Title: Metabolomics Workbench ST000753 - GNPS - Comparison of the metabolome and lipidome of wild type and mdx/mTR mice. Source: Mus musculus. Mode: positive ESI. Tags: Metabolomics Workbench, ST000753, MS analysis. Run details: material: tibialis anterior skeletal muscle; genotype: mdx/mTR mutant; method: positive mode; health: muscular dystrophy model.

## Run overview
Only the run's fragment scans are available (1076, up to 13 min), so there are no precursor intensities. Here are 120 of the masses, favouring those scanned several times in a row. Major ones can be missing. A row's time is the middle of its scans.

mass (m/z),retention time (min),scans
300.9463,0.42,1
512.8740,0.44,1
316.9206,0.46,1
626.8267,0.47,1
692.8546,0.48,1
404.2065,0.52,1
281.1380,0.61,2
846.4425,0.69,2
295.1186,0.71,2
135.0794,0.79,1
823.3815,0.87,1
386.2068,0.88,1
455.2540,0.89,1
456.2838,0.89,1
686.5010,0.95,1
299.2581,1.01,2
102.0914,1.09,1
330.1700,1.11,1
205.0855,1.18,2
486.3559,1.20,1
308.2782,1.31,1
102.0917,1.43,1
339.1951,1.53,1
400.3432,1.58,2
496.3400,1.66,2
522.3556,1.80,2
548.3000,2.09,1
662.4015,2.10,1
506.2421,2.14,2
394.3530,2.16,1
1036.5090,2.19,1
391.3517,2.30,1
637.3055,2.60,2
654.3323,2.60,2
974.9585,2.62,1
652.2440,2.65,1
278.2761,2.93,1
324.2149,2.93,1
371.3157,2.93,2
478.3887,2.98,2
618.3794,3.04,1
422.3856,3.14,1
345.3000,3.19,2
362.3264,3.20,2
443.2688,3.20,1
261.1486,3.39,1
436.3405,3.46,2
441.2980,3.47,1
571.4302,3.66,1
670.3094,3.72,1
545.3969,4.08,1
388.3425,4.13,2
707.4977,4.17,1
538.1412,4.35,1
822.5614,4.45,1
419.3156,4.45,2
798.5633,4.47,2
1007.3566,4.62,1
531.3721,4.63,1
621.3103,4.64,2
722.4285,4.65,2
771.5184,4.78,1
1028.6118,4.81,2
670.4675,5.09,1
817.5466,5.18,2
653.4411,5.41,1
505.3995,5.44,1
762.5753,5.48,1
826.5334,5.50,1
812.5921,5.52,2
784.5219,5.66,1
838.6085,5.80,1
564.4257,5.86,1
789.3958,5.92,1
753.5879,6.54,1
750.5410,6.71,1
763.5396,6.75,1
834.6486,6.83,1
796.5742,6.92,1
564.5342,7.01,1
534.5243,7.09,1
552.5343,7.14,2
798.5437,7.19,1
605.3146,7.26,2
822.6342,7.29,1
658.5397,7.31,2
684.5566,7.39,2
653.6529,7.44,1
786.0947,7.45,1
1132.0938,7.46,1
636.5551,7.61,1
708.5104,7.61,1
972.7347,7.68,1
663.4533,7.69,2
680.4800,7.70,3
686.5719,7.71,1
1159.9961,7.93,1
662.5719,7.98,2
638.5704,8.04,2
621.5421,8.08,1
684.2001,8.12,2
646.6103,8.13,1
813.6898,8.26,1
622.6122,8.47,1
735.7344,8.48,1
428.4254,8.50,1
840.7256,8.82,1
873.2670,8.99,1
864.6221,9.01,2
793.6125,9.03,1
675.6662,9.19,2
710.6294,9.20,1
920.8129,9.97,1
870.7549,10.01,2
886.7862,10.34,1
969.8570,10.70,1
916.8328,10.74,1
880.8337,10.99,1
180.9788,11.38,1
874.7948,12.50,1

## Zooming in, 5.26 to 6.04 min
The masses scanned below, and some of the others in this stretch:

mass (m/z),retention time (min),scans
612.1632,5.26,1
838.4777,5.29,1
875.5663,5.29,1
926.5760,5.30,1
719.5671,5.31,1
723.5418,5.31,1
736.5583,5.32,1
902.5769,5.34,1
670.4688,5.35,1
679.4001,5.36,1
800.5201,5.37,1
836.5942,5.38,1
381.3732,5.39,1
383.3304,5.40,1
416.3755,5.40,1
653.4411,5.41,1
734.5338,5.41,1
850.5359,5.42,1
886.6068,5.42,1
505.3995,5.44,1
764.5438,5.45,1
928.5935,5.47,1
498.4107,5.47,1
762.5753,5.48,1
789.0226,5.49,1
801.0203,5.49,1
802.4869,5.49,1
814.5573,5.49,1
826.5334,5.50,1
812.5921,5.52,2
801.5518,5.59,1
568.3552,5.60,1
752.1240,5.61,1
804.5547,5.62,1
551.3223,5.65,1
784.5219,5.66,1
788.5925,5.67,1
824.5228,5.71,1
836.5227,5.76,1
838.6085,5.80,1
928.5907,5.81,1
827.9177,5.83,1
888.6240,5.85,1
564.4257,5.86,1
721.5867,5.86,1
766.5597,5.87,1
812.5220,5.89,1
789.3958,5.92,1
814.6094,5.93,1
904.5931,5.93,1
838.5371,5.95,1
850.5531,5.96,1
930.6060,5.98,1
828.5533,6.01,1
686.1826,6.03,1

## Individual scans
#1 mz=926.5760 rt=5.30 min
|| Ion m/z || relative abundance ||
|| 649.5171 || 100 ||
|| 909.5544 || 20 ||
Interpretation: Probably PI 40:7, C49H81O13P, as [M+NH4]+.

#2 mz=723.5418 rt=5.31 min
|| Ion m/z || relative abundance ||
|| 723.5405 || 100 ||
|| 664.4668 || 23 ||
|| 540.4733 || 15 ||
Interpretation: A weak lead: SM 34:2;O2, C39H77N2O6P, [M+Na]+.
Peak formulas, by exact mass: 723.5405 C39H77N2NaO6P+ precursor; 664.4668 C36H68NNaO6P+ (C3H9N lost); 540.4733 C34H63NNaO2+

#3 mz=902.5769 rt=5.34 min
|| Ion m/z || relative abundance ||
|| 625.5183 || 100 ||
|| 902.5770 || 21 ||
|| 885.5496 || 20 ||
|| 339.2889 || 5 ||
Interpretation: C47H85NO13P+; most likely C47H81O13P as [M+NH4]+. No structure assigned.
Peak formulas, by exact mass: 902.5770 C47H85NO13P+ precursor; 885.5496 C47H82O13P+ (NH3 lost); 339.2889 C21H39O3+

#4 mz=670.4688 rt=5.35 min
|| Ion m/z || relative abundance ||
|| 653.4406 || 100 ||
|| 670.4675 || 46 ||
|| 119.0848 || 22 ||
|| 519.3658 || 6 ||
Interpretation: C40H64NO7+; most likely C40H60O7 as [M+NH4]+. No structure assigned.
Peak formulas, by exact mass: 670.4675 C40H64NO7+ precursor; 653.4406 C40H61O7+ (NH3 lost); 519.3658 C31H51O6+; 119.0848 C9H11+

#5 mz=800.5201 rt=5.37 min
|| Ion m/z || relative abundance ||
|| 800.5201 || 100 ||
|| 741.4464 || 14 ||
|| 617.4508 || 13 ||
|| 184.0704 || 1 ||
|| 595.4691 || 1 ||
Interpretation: A weak lead: PC 36:6, C44H76NO8P, [M+Na]+.
Peak formulas, by exact mass: 800.5201 C44H76NNaO8P+ precursor; 741.4464 C41H67NaO8P+ (C3H9N lost)

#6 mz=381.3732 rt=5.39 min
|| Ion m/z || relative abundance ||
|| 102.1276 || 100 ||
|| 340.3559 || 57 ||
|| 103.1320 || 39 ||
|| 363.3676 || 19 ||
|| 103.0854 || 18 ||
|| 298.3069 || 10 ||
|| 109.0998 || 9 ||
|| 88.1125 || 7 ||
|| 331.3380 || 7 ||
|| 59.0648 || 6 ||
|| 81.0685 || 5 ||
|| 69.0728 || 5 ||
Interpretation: Fragments with one fitting formula: 102.1276 C6H16N+, 88.1125 C5H14N+.

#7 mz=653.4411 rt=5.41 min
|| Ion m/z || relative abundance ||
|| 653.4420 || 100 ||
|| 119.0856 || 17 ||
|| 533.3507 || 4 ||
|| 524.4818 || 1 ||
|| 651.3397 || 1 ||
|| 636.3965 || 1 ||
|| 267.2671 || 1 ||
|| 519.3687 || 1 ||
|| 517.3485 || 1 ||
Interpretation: Elutes with scan 4, and together they fit one molecule, C40H60O7, as [M+NH4]+ there and [M+H]+ here. The ion is then C40H61O7+.
Peak formulas, by exact mass: 653.4420 C40H61O7+ precursor; 519.3687 C31H51O6+; 517.3485 C31H49O6+; 267.2671 C18H35O+; 119.0856 C9H11+

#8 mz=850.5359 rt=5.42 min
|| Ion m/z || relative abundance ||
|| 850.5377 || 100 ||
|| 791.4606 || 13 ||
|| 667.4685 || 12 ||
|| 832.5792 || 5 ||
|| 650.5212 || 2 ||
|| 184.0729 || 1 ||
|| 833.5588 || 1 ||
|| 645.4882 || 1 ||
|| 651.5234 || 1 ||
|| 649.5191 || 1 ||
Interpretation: C48H78NNaO8P+; most likely C48H78NO8P as [M+Na]+. No structure assigned. Class: Glycerophospholipids.
Peak formulas, by exact mass: 850.5377 C48H78NNaO8P+ precursor; 791.4606 C45H69NaO8P+ (C3H9N lost)

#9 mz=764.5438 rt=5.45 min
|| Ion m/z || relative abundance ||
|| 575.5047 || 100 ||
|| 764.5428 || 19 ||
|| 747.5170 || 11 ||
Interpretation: Fragments are those of a phosphatidylglycerol (or its isomer BMP). Mass fits PG 34:2, C40H75O10P, as [M+NH4]+.
Peak formulas, by exact mass: 764.5428 C40H79NO10P+ precursor; 747.5170 C40H76O10P+ (NH3 lost); 575.5047 C37H67O4+

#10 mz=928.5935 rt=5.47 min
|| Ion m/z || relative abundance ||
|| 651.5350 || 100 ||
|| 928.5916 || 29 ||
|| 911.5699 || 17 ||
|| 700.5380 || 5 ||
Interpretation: Probably PI 40:6, C49H83O13P, as [M+NH4]+.

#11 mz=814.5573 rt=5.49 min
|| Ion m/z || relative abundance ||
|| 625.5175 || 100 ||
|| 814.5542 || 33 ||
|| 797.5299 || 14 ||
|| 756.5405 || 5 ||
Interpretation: [M+NH4]+ of PG 38:5, C44H77O10P (rule-based lipid annotation).
Peak formulas, by exact mass: 814.5542 C44H81NO10P+ precursor; 797.5299 C44H78O10P+ (NH3 lost)

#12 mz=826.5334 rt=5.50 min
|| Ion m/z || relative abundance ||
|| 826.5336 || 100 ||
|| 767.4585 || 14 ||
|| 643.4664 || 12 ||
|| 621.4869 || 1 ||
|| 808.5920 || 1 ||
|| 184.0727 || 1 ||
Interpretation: C46H78NNaO8P+; most likely C46H78NO8P as [M+Na]+. No structure assigned. Class: Glycerophospholipids.
Peak formulas, by exact mass: 826.5336 C46H78NNaO8P+ precursor; 767.4585 C43H69NaO8P+ (C3H9N lost)

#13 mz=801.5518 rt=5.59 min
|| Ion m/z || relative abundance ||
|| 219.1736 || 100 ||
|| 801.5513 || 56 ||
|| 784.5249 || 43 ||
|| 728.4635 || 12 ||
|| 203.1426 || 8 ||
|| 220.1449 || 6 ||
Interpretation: [M+NH4]+ of C48H69N3O6; best candidate, uncertain: Irganox 3114, CC(C)(C)c1cc(Cn2c(=O)n(Cc3cc(C(C)(C)C)c(O)c(C(C)(C)C)c3)c(=O)n(Cc3cc(C(C)(C)C)c(O)c(C(C)(C)C)c3)c2=O)cc(C(C)(C)C)c1O. Class: Benzene and substituted derivatives.
Peak formulas, by exact mass: 801.5513 C48H73N4O6+ precursor; 784.5249 C48H70N3O6+ (NH3 lost); 728.4635 C44H62N3O6+ (C4H11N lost); 220.1449 C12H18N3O+; 219.1736 C15H23O+; 203.1426 C14H19O+
Ranked candidates for C48H69N3O6 [M+NH4]+: Irganox 3114, CC(C)(C)c1cc(Cn2c(=O)n(Cc3cc(C(C)(C)C)c(O)c(C(C)(C)C)c3)c(=O)n(Cc3cc(C(C)(C)C)c(O)c(C(C)(C)C)c3)c2=O)cc(C(C)(C)C)c1O 0.66; something else 0.34

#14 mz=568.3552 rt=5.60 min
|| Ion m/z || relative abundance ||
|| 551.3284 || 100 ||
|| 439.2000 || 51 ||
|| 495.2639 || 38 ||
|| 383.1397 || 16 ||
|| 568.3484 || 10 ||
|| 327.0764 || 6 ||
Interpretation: C34H51NO4P+; most likely C34H47O4P as [M+NH4]+. No structure assigned.
Peak formulas, by exact mass: 568.3484 C34H51NO4P+ precursor; 551.3284 C34H48O4P+ (NH3 lost); 495.2639 C30H40O4P+ (C4H11N lost); 383.1397 C22H24O4P+; 327.0764 C18H16O4P+
Ranked candidates for C34H47O4P [M+NH4]+: bis(2,4-ditert-butylphenyl) phenyl phosphate, CC(C)(C)c1ccc(OP(=O)(Oc2ccccc2)Oc2ccc(C(C)(C)C)cc2C(C)(C)C)c(C(C)(C)C)c1 0.22; CC(C)(C)c1ccc(OP(=O)(Oc2ccc(C(C)(C)C)cc2)Oc2ccc(C(C)(C)C)cc2C(C)(C)C)cc1 (in silico) 0.12; something else 0.66

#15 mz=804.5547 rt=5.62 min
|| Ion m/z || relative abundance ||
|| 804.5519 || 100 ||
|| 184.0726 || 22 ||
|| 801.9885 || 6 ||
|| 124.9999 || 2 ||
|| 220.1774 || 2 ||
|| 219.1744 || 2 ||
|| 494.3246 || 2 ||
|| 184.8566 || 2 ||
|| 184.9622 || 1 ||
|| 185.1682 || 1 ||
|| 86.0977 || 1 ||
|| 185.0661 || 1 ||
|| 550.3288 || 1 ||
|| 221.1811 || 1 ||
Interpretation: Fragments are those of a phosphatidylcholine. Mass fits PC 38:7, C46H78NO8P, as [M+H]+.
Peak formulas, by exact mass: 804.5519 C46H79NO8P+ precursor; 550.3288 C30H49NO6P+; 219.1744 C15H23O+; 184.0726 C5H15NO4P+; 124.9999 C2H6O4P+

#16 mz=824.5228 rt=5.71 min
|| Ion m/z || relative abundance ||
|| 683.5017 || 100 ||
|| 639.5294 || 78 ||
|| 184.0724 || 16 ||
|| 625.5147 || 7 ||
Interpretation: Best ion formula, uncertain: C48H75NO8P+.
Peak formulas, by exact mass: 683.5017 C46H67O4+; 625.5147 C41H69O4+; 184.0724 C5H15NO4P+

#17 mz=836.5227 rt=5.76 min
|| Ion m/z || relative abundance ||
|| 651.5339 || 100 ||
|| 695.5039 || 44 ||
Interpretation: [M+H]+ of PE 44:12, C49H74NO8P (rule-based lipid annotation).
Peak formulas, by exact mass: 695.5039 C47H67O4+; 651.5339 C43H71O4+

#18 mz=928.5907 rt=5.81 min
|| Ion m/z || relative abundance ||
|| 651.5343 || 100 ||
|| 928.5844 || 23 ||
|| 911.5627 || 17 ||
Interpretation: A weak lead: PI 40:6, C49H83O13P, [M+NH4]+.
Peak formulas, by exact mass: 928.5844 C49H87NO13P+ precursor; 911.5627 C49H84O13P+ (NH3 lost)

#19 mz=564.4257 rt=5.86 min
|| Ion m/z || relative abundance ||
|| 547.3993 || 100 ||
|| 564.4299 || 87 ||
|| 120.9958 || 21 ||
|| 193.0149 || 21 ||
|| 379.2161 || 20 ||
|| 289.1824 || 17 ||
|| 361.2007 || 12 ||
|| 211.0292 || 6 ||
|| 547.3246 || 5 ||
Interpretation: [M+NH4]+ of C30H58O6S; a weak lead is Propanoic acid, 3,3'-sulfonylbis-, didodecyl ester, CCCCCCCCCCCCOC(=O)CCS(=O)(=O)CCC(=O)OCCCCCCCCCCCC or something close to it.
Peak formulas, by exact mass: 564.4299 C30H62NO6S+ precursor; 547.3993 C30H59O6S+ (NH3 lost); 379.2161 C18H35O6S+; 289.1824 C15H29O3S+; 120.9958 C3H5O3S+

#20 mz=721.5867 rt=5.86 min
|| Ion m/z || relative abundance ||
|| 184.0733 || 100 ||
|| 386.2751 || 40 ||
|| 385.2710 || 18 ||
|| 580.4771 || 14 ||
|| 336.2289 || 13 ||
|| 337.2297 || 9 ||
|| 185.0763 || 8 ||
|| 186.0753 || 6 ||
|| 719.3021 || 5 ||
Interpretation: A weak lead: PC O-31:1, C39H78NO7P, [M+NH4]+.
Peak formulas, by exact mass: 336.2289 C16H35NO4P+; 184.0733 C5H15NO4P+

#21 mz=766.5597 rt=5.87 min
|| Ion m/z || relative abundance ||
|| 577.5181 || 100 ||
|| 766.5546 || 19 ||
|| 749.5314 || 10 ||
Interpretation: C40H81NO10P+; most likely C40H77O10P as [M+NH4]+. No structure assigned.
Peak formulas, by exact mass: 766.5546 C40H81NO10P+ precursor; 749.5314 C40H78O10P+ (NH3 lost); 577.5181 C37H69O4+

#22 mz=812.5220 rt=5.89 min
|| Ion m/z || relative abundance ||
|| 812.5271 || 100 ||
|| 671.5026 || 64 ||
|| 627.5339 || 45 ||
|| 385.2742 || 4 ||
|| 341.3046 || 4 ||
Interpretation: phosphatidylethanolamine; PE 42:10; C47H74NO8P; [M+H]+.
Peak formulas, by exact mass: 812.5271 C47H75NO8P+ precursor; 671.5026 C45H67O4+; 627.5339 C41H71O4+; 385.2742 C25H37O3+; 341.3046 C21H41O3+

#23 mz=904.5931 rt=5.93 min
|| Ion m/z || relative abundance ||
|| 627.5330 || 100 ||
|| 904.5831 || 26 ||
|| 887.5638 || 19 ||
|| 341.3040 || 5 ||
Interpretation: C47H87NO13P+; most likely C47H83O13P as [M+NH4]+. No structure assigned. Class: Glycerophospholipids.
Peak formulas, by exact mass: 904.5831 C47H87NO13P+ precursor; 887.5638 C47H84O13P+ (NH3 lost); 627.5330 C41H71O4+; 341.3040 C21H41O3+

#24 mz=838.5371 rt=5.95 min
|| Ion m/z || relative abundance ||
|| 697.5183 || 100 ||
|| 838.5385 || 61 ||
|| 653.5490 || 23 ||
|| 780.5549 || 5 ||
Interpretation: [M+H]+ of PE 44:11, C49H76NO8P (rule-based lipid annotation).
Peak formulas, by exact mass: 838.5385 C49H77NO8P+ precursor; 697.5183 C47H69O4+; 653.5490 C43H73O4+

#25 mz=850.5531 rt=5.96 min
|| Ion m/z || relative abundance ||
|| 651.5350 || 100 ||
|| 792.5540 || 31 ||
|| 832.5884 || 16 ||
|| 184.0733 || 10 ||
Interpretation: Best ion formula, uncertain: C47H81NO10P+. This scan alone may not settle the call.
Peak formulas, by exact mass: 792.5540 C45H79NO8P+ (C2H2O2 lost); 184.0733 C5H15NO4P+
Ranked candidates for C47H80NO10P [M+H]+: CCC=CCC=CCC=CCC=CCC=CCC=CCCC(=O)OC(COC(=O)CCCCCCCCCCCCCCCCC)COP(=O)(O)OCCNCC(=O)O 0.06; something else 0.94

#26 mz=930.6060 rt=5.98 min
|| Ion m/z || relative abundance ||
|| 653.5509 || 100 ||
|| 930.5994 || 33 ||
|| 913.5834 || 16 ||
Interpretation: C49H89NO13P+; most likely C49H85O13P as [M+NH4]+. No structure assigned. Class: Glycerophospholipids.
Peak formulas, by exact mass: 930.5994 C49H89NO13P+ precursor; 913.5834 C49H86O13P+ (NH3 lost)

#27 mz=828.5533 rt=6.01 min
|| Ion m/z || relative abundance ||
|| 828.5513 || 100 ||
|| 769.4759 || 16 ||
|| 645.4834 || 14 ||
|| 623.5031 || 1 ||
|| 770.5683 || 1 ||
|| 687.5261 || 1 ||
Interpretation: C46H80NNaO8P+; most likely C46H80NO8P as [M+Na]+. No structure assigned.
Peak formulas, by exact mass: 828.5513 C46H80NNaO8P+ precursor; 769.4759 C43H71NaO8P+ (C3H9N lost)

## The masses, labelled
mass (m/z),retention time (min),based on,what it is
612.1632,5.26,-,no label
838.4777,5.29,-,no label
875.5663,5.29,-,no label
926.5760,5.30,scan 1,"likely PI 40:7, C49H81O13P [M+NH4]+"
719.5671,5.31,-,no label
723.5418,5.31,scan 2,"tentatively SM 34:2;O2, C39H77N2O6P [M+Na]+"
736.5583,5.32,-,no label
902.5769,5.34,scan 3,probably C47H81O13P [M+NH4]+
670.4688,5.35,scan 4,probably C40H60O7 [M+NH4]+
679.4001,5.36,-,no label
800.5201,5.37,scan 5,"tentatively PC 36:6, C44H76NO8P [M+Na]+"
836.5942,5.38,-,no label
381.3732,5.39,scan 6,no label
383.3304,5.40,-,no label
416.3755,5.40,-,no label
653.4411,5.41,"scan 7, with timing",probably [M+H]+ of the molecule that gives 670.4688 (C40H60O7)
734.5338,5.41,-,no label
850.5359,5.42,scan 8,probably C48H78NO8P [M+Na]+
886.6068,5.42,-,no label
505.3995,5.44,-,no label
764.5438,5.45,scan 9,"PG 34:2 or its isomer BMP, C40H75O10P [M+NH4]+"
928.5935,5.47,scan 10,"likely PI 40:6, C49H83O13P [M+NH4]+"
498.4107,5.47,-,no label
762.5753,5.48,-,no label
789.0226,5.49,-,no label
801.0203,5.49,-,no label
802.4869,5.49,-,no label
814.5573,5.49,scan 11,"PG 38:5 or its isomer BMP, C44H77O10P [M+NH4]+"
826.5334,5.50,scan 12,probably C46H78NO8P [M+Na]+
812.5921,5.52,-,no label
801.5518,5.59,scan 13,"tentatively Irganox 3114, C48H69N3O6 [M+NH4]+, usually a lab contaminant"
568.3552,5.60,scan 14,probably C34H47O4P [M+NH4]+
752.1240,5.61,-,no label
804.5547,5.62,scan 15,"PC 38:7, C46H78NO8P [M+H]+"
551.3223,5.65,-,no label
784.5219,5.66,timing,"probably [M+H]+ of the molecule that gives 801.5518 (tentatively Irganox 3114), usually a lab contaminant"
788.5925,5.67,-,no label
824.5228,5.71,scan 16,tentatively C48H75NO8P+
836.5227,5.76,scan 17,"PE 44:12, C49H74NO8P [M+H]+"
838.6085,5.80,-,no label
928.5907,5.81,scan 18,"tentatively PI 40:6, C49H83O13P [M+NH4]+"
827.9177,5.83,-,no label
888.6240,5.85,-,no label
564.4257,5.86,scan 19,"tentatively Propanoic acid, 3,3'-sulfonylbis-, didodecyl ester or an isomer, C30H58O6S [M+NH4]+, usually a lab contaminant"
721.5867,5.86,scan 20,"tentatively PC O-31:1, C39H78NO7P [M+NH4]+"
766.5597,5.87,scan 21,probably C40H77O10P [M+NH4]+
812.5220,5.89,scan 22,"PE 42:10, C47H74NO8P [M+H]+"
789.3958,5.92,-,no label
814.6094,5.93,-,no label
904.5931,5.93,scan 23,probably C47H83O13P [M+NH4]+
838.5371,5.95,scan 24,"PE 44:11, C49H76NO8P [M+H]+"
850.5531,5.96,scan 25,tentatively C47H81NO10P+
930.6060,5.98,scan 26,probably C49H85O13P [M+NH4]+
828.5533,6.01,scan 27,probably C46H80NO8P [M+Na]+
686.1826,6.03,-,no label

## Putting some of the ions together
- At 5.35 min, 2 masses probably come from one molecule, C40H60O7: 670.4688 [M+NH4]+ and 653.4411 [M+H]+.
- At 5.59 min, 2 masses probably come from one molecule, tentatively Irganox 3114 (C48H69N3O6), usually a lab contaminant: 801.5518 [M+NH4]+ and 784.5219 [M+H]+.